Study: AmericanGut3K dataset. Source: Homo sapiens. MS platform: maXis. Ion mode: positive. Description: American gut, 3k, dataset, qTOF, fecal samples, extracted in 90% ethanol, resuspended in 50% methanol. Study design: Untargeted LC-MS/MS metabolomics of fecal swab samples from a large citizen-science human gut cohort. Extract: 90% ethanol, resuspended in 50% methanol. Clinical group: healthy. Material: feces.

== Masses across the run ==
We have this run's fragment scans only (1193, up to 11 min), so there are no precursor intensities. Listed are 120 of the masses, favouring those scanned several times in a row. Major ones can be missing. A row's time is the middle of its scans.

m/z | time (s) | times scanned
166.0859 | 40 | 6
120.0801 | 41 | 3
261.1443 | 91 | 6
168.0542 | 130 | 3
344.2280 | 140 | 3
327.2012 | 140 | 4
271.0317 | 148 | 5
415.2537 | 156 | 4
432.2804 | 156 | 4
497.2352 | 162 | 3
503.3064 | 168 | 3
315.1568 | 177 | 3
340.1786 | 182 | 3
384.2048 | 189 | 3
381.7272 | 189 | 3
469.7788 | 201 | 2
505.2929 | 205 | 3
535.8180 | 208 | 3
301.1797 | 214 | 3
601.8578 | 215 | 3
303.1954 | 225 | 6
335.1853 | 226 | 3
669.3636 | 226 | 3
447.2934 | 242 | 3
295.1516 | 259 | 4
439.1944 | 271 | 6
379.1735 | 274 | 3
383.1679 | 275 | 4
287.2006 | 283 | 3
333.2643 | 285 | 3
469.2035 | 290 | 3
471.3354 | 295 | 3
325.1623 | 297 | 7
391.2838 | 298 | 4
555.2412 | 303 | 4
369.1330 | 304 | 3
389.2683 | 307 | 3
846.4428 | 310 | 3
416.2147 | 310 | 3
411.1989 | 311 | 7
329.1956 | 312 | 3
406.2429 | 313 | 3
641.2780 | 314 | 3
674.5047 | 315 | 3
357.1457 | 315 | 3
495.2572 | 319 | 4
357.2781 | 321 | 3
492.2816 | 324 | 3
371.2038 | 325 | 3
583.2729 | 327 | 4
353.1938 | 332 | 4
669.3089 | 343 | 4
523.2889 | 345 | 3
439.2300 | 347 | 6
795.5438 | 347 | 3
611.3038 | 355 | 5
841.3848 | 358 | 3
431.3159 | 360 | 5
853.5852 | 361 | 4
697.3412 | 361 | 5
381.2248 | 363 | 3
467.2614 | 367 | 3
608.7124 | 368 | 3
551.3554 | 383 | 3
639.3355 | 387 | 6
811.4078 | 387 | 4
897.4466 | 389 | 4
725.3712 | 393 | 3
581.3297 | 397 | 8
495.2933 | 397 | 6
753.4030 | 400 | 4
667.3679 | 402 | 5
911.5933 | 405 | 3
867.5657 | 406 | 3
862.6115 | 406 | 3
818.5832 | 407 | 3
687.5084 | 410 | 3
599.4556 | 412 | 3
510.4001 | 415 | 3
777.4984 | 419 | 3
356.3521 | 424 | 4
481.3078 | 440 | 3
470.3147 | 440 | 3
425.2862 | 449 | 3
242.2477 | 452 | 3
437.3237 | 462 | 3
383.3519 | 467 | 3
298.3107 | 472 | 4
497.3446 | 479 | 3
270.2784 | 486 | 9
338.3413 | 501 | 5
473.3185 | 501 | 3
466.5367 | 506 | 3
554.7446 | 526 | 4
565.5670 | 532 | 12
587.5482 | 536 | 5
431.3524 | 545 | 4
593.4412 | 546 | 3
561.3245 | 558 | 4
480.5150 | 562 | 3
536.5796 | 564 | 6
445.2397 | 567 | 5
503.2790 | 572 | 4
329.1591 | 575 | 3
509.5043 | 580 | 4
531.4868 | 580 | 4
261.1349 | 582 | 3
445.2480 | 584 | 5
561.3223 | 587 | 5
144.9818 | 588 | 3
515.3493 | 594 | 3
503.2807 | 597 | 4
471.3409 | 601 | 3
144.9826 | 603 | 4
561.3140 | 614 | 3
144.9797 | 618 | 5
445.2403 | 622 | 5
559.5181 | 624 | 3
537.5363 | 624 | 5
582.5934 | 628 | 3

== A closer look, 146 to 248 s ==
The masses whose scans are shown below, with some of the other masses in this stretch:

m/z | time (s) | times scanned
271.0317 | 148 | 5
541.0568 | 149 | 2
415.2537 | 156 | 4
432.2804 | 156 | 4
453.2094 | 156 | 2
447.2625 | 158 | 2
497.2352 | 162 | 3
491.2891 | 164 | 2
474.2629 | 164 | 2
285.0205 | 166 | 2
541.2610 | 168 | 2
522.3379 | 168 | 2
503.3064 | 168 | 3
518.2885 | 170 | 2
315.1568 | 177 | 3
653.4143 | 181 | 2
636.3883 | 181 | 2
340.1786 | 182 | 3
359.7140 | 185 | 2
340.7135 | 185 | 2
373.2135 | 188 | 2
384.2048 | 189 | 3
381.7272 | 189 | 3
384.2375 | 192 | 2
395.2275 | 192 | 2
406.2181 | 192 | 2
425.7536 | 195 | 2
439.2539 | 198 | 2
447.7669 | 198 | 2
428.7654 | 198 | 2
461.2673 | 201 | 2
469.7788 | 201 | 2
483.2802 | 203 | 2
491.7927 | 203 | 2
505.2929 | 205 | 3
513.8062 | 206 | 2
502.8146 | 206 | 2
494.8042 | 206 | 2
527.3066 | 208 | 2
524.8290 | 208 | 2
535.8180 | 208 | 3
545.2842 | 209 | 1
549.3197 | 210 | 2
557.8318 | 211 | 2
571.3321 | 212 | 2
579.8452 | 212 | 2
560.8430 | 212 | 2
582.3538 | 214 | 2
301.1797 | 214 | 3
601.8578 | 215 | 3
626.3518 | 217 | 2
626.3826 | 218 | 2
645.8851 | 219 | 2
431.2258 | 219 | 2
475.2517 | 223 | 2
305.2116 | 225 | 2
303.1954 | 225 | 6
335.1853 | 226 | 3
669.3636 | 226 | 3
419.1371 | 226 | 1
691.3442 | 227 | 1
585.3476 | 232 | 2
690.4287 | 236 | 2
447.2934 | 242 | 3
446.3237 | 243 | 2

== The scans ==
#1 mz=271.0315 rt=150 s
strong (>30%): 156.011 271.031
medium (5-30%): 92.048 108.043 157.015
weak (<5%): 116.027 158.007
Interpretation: [M+H]+ of sulfamethizole (C9H10N4O2S2); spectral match. Cc1nnc(NS(=O)(=O)c2ccc(N)cc2)s1.
Peaks:
- 108.043 C6H6NO+
- 116.027 C3H6N3S+
- 156.011 C6H6NO2S+
- 271.031 C9H11N4O2S2+ (precursor)

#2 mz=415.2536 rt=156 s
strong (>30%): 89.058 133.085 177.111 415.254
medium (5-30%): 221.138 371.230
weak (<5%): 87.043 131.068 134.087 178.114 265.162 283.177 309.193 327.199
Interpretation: [M+H]+ of Nonaethylene glycol (C18H38O10); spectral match. OCCOCCOCCOCCOCCOCCOCCOCCOCCO No standard was run, so an isomer is possible.
Peaks:
- 87.043 C4H7O2+
- 133.085 C6H13O3+
- 177.111 C8H17O4+
- 221.138 C10H21O5+
- 327.199 C14H31O8+ loss of C4H8O2
- 415.254 C18H39O10+ (precursor)

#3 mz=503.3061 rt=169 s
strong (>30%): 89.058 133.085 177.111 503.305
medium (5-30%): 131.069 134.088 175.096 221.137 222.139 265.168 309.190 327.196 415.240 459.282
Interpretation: undecaethylene glycol, C22H46O12, [M+H]+, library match (level 2). SMILES OCCOCCOCCOCCOCCOCCOCCOCCOCCOCCOCCO.
Peaks:
- 131.069 C6H11O3+
- 133.085 C6H13O3+
- 175.096 C8H15O4+
- 177.111 C8H17O4+
- 221.137 C10H21O5+
- 459.282 C20H43O11+ loss of C2H4O
- 503.305 C22H47O12+ (precursor)

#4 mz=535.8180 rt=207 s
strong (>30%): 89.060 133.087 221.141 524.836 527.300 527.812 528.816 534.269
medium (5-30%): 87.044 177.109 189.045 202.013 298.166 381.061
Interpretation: Small ions: 89.060 C4H9O2+, 87.044 C4H7O2+. Commonly read as 89.060 (polyethylene glycol unit), though other structures fit.

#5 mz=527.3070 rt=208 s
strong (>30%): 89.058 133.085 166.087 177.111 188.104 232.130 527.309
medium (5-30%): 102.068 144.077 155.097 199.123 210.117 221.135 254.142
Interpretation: Ion formula probably C24H47O12+. A better scan would help confirm this. (p = 0.72).
Peaks:
- 133.085 C6H13O3+
- 177.111 C8H17O4+
- 527.309 C24H47O12+ (precursor)

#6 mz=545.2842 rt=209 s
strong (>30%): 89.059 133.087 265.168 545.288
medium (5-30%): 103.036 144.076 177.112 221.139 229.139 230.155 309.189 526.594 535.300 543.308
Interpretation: Small ions: 144.076 C5H10N3O2+, 133.087 C6H13O3+, 89.059 C4H9O2+. Commonly read as 133.087 (polyethylene glycol unit), 89.059 (polyethylene glycol unit), though other structures fit.

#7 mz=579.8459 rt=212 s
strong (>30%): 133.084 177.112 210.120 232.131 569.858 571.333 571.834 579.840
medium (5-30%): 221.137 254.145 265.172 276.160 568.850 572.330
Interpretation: Unassigned.

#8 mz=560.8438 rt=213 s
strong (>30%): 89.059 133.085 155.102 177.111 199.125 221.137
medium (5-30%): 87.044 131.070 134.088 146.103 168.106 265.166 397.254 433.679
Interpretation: Small ions: 89.059 C4H9O2+, 87.044 C4H7O2+. Commonly read as 89.059 (polyethylene glycol unit), though other structures fit.

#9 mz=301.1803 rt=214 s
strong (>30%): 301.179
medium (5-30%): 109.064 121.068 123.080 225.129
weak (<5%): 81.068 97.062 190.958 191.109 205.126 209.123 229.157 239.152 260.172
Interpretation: Ion formula C19H25O3+; adduct and structure open.

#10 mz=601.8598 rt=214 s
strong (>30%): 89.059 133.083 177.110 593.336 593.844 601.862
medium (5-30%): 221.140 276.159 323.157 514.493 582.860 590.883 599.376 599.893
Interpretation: Small ions: 89.059 C4H9O2+. Commonly read as 89.059 (polyethylene glycol unit), though other structures fit.

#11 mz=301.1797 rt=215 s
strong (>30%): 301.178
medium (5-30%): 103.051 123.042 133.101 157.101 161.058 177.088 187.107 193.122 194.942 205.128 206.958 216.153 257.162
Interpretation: Ion formula probably C19H25O3+.

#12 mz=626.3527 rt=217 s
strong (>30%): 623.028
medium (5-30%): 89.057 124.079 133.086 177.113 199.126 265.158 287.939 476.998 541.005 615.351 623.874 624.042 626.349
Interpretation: Ion formula probably C30H53NNaO11+. This ion alone may not settle the call. Much of the strong signal is not assigned to this ion.

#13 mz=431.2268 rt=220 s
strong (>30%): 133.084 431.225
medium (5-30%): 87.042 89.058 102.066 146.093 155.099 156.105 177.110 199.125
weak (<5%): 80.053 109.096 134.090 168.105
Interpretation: Ion formula probably C19H36NaO9+. This ion alone may not settle the call.

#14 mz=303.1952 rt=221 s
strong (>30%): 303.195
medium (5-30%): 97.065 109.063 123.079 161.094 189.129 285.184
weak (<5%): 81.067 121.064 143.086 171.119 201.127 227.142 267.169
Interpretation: Ion formula C19H27O3+; adduct and structure open.

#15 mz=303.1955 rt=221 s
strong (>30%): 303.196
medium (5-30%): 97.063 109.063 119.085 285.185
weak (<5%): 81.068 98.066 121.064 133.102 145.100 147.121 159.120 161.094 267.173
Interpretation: Ion formula C19H27O3+; adduct and structure open. A better scan would help confirm this.

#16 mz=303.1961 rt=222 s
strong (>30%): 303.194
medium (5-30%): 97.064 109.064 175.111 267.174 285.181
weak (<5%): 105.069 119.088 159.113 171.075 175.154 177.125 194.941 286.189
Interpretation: Ion formula C19H27O3+; adduct and structure open.

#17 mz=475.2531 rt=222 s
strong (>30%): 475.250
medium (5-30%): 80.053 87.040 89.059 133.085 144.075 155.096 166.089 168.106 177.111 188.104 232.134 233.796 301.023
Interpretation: Small ions: 89.059 C4H9O2+. Commonly read as 89.059 (polyethylene glycol unit), though other structures fit.

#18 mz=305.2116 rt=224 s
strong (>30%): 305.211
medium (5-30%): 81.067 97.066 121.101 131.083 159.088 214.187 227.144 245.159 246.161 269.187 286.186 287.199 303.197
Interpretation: Ion formula C19H29O3+; adduct and structure open.

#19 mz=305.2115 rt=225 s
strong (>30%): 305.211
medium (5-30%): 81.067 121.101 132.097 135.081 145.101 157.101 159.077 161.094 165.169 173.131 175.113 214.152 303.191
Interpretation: Ion formula C19H29O3+; adduct and structure open.

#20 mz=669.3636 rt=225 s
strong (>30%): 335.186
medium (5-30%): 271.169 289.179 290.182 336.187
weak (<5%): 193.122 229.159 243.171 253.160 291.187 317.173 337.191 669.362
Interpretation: Ion formula probably C38H53O10+. (p = 0.88).
Peaks:
- 271.169 C18H23O2+
- 289.179 C18H25O3+
- 317.173 C19H25O4+
- 335.186 C19H27O5+
- 669.362 C38H53O10+ (precursor)

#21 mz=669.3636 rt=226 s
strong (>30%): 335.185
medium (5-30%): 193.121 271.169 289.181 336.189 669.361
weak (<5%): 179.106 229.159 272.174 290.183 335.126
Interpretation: Ion formula probably C38H53O10+. (p = 0.88).
Peaks:
- 193.121 C12H17O2+
- 271.169 C18H23O2+
- 289.181 C18H25O3+
- 335.185 C19H27O5+
- 669.361 C38H53O10+ (precursor)

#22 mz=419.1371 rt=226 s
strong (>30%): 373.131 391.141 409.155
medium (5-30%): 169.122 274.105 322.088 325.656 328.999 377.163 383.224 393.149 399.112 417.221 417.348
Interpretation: Losses from the precursor: CO to 391.141, CH2O2 to 373.131.

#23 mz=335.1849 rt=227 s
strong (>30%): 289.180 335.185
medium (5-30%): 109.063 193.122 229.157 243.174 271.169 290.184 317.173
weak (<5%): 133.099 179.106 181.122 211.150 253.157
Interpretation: Likely formula C19H26O5 ([M+H]+, ion C19H27O5+). (p = 0.98).
Peaks:
- 179.106 C11H15O2+
- 181.122 C11H17O2+
- 193.122 C12H17O2+
- 229.157 C16H21O+
- 243.174 C17H23O+ loss of C2H4O4
- 253.157 C18H21O+
- 271.169 C18H23O2+ loss of CH2O2 + H2O
- 289.180 C18H25O3+ loss of CH2O2
- 317.173 C19H25O4+ loss of H2O
- 335.185 C19H27O5+ (precursor)

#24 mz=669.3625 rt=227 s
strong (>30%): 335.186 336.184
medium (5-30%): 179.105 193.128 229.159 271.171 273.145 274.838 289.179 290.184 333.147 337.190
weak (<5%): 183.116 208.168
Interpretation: Comes out with scan 23, and together they fit one molecule, C19H26O5, as [M+H]+ there and [2M+H]+ here. The ion is then C38H53O10+.
Peaks:
- 183.116 C14H15+
- 229.159 C16H21O+
- 289.179 C18H25O3+
- 333.147 C22H21O3+
- 335.186 C19H27O5+

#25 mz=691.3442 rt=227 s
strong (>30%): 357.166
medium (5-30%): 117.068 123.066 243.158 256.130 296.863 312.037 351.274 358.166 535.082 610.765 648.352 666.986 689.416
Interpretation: Appears at about the same time as scan 23, and together they fit one molecule, C19H26O5, as [M+H]+ there and [2M+Na]+ here. That would make the ion C38H52NaO10+.
Peaks:
- 351.274 C18H39O6+
- 357.166 C19H26NaO5+

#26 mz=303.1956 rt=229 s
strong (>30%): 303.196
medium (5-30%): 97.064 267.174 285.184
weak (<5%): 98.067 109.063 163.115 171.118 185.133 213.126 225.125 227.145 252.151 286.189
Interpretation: Ion formula C19H27O3+; adduct and structure open. A better scan would help confirm this. (p = 0.97).
Structure candidates for C19H26O3 [M+H]+, most likely first:
- 9alpha-hydroxy-androst-4-ene-3,17-dione, CC12CCC3(O)C(CCC4=CC(=O)CCC43C)C1CCC2=O: 0.08
- 4-Androsten-11beta-ol-3,17-dione, CC12CC(O)C3C(CCC4=CC(=O)CCC43C)C1CCC2=O: 0.07
- 7alpha-Hydroxyandrost-4-ene-3,17-dione, CC12CCC3C(C(O)CC4=CC(=O)CCC43C)C1CCC2=O: 0.04
- 7-Keto-dehydroepiandrosterone, CC12CCC3C(C(=O)C=C4CC(O)CCC43C)C1CCC2=O: 0.03
- not listed: 0.78
Peaks:
- 97.064 C6H9O+
- 171.118 C13H15+
- 213.126 C15H17O+ loss of C4H10O2
- 252.151 C18H20O+•
- 267.174 C19H23O+ loss of 2 H2O
- 285.184 C19H25O2+ loss of H2O
- 303.196 C19H27O3+ (precursor)

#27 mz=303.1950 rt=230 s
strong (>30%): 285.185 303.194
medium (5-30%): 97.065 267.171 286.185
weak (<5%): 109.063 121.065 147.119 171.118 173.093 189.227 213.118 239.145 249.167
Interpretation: Ion formula C19H27O3+; adduct and structure open. (p = 1.00). Likely class: Steroids and steroid derivatives.
Structure candidates for C19H26O3 [M+H]+, most likely first:
- 4-Androsten-11beta-ol-3,17-dione, CC12CC(O)C3C(CCC4=CC(=O)CCC43C)C1CCC2=O: 0.33
- formestane, CC12CCC3C(CCC4=C(O)C(=O)CCC43C)C1CCC2=O: 0.06
- CC12CC(O)C3C(CCC4CC(=O)C=CC43C)C1CCC2=O: 0.05
- 7-Keto-dehydroepiandrosterone, CC12CCC3C(C(=O)C=C4CC(O)CCC43C)C1CCC2=O: 0.04
- CC12CCC3C(C(=O)CC4CC(O)=CCC43C)C1CCC2=O: 0.03
- not listed: 0.49
Peaks:
- 97.065 C6H9O+
- 121.065 C8H9O+
- 285.185 C19H25O2+ loss of H2O
- 303.194 C19H27O3+ (precursor)

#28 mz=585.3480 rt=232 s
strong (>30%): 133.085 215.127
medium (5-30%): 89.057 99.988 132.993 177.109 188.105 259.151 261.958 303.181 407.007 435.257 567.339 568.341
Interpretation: Likely formula C27H52O13 ([M+H]+, ion C27H53O13+). (p = 0.74).
Structure candidates for C27H52O13 [M+H]+, most likely first:
- C#CCOCCOCCOCCOCCOCCOCCOCCOCCOCCOCCOCCOCCO: 0.38
- CC(C)(C)OC(=O)CCOCCOCCOCCOCCOCCOCCOCCOCCOCCOCC=O: 0.09
- CC(=O)OCCOCCOCCOCCOCCOCCOCCOCCOCCOCCC(=O)OC(C)(C)C: 0.05
- not listed: 0.48
Peaks:
- 133.085 C6H13O3+
- 215.127 C11H19O4+
- 303.181 C15H27O6+
- 435.257 C21H39O9+
- 567.339 C27H51O12+ loss of H2O

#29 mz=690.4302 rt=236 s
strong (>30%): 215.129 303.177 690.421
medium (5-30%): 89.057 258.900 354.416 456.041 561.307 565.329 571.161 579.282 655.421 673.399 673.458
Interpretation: Ion formula probably C31H64NO15+. A better scan would help confirm this.

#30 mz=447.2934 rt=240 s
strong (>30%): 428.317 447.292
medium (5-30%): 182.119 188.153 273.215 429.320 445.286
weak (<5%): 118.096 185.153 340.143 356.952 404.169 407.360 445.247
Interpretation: Ion formula probably C21H44NaO8+. This ion alone may not settle the call.

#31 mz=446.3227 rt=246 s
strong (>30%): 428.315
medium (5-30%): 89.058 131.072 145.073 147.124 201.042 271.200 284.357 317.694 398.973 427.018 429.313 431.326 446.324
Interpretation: Ion formula probably C25H45NNaO4+. A better scan would help confirm this. (p = 0.85).
Peaks:
- 428.315 C25H43NNaO3+ loss of H2O
- 446.324 C25H45NNaO4+ (precursor)

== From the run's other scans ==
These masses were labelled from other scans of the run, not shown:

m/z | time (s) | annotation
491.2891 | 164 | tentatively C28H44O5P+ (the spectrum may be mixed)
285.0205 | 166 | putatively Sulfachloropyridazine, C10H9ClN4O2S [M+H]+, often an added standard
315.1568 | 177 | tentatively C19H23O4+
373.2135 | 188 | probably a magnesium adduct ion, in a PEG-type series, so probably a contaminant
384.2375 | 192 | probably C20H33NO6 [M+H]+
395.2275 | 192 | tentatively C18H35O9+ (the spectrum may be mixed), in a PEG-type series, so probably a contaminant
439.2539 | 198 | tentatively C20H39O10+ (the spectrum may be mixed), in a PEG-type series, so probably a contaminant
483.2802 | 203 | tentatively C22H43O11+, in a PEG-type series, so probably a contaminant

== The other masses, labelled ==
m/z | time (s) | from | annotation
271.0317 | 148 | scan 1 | putatively sulfamethizole, C9H10N4O2S2 [M+H]+, often an added standard
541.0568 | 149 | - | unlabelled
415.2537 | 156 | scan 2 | putatively Nonaethylene glycol, C18H38O10 [M+H]+, usually a lab contaminant
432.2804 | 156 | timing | probably [M+NH4]+ of the molecule that gives 415.2537 (putatively Nonaethylene glycol), usually a lab contaminant
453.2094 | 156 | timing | probably [M+K]+ of the molecule that gives 415.2537 (putatively Nonaethylene glycol), usually a lab contaminant
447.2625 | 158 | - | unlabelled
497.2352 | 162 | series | likely an ethoxylated polymer, in a series with steps of C2H4O
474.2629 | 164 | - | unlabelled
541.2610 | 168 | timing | probably [M+K]+ of the molecule that gives 503.3064 (putatively undecaethylene glycol), usually a lab contaminant
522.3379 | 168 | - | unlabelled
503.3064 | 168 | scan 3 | putatively undecaethylene glycol, C22H46O12 [M+H]+, usually a lab contaminant
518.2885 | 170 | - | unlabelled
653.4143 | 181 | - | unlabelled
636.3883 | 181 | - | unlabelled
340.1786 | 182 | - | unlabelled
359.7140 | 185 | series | likely an ethoxylated polymer, in a series with steps of C2H4O
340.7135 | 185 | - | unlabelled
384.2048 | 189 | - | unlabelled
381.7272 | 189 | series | likely an ethoxylated polymer, in a series with steps of C2H4O
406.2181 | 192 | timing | probably [M+Na]+ of the molecule that gives 384.2375 (C20H33NO6)
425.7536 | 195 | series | likely an ethoxylated polymer, in a series with steps of C2H4O
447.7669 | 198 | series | likely an ethoxylated polymer, in a series with steps of C2H4O
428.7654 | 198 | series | likely an ethoxylated polymer, in a series with steps of C2H4O
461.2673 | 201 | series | likely an ethoxylated polymer, in a series with steps of C2H4O
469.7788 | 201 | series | likely an ethoxylated polymer, in a series with steps of C2H4O
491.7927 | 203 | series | likely an ethoxylated polymer, in a series with steps of C2H4O
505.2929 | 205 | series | likely an ethoxylated polymer, in a series with steps of C2H4O
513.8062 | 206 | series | likely an ethoxylated polymer, in a series with steps of C2H4O
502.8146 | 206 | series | likely an ethoxylated polymer, in a series with steps of C2H4O
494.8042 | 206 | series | likely an ethoxylated polymer, in a series with steps of C2H4O
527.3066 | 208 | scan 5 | tentatively C24H47O12+, in a PEG-type series, so probably a contaminant
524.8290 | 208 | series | likely an ethoxylated polymer, in a series with steps of C2H4O
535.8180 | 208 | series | likely an ethoxylated polymer, in a series with steps of C2H4O
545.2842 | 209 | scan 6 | unlabelled
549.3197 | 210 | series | likely an ethoxylated polymer, in a series with steps of C2H4O
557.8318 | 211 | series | likely an ethoxylated polymer, in a series with steps of C2H4O
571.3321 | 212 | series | likely an ethoxylated polymer, in a series with steps of C2H4O
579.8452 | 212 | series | likely an ethoxylated polymer, in a series with steps of C2H4O
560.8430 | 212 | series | likely an ethoxylated polymer, in a series with steps of C2H4O
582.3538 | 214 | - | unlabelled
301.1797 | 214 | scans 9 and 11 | probably C19H25O3+
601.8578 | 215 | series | likely an ethoxylated polymer, in a series with steps of C2H4O
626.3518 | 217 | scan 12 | tentatively C30H53NNaO11+ (the spectrum may be mixed)
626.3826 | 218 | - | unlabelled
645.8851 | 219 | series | likely an ethoxylated polymer, in a series with steps of C2H4O
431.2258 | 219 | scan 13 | tentatively C19H36NaO9+
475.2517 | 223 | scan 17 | unlabelled
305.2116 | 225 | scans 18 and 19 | probably C19H29O3+
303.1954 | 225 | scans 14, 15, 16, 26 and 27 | probably C19H27O3+
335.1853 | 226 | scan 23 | probably C19H26O5 [M+H]+
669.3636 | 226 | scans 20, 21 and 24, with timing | probably [2M+H]+ of the molecule that gives 335.1853 (C19H26O5)
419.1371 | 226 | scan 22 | unlabelled
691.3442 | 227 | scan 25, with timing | probably [2M+Na]+ of the molecule that gives 335.1853 (C19H26O5)
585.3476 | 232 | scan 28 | probably C27H52O13 [M+H]+
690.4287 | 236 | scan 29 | tentatively C31H64NO15+
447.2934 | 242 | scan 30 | tentatively C21H44NaO8+
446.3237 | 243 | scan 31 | tentatively C25H45NNaO4+

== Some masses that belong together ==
- At 156 s, 3 masses probably come from one molecule, putatively Nonaethylene glycol (C18H38O10), usually a lab contaminant: 415.2537 [M+H]+, 432.2804 [M+NH4]+ and 453.2094 [M+K]+.
- At 168 s, 2 masses probably come from one molecule, putatively undecaethylene glycol (C22H46O12), usually a lab contaminant: 503.3064 [M+H]+ and 541.2610 [M+K]+.
- At 192 s, 2 masses probably come from one molecule, C20H33NO6: 384.2375 [M+H]+ and 406.2181 [M+Na]+.
- At 226 s, 3 masses probably come from one molecule, C19H26O5: 335.1853 [M+H]+, 669.3636 [2M+H]+ and 691.3442 [2M+Na]+.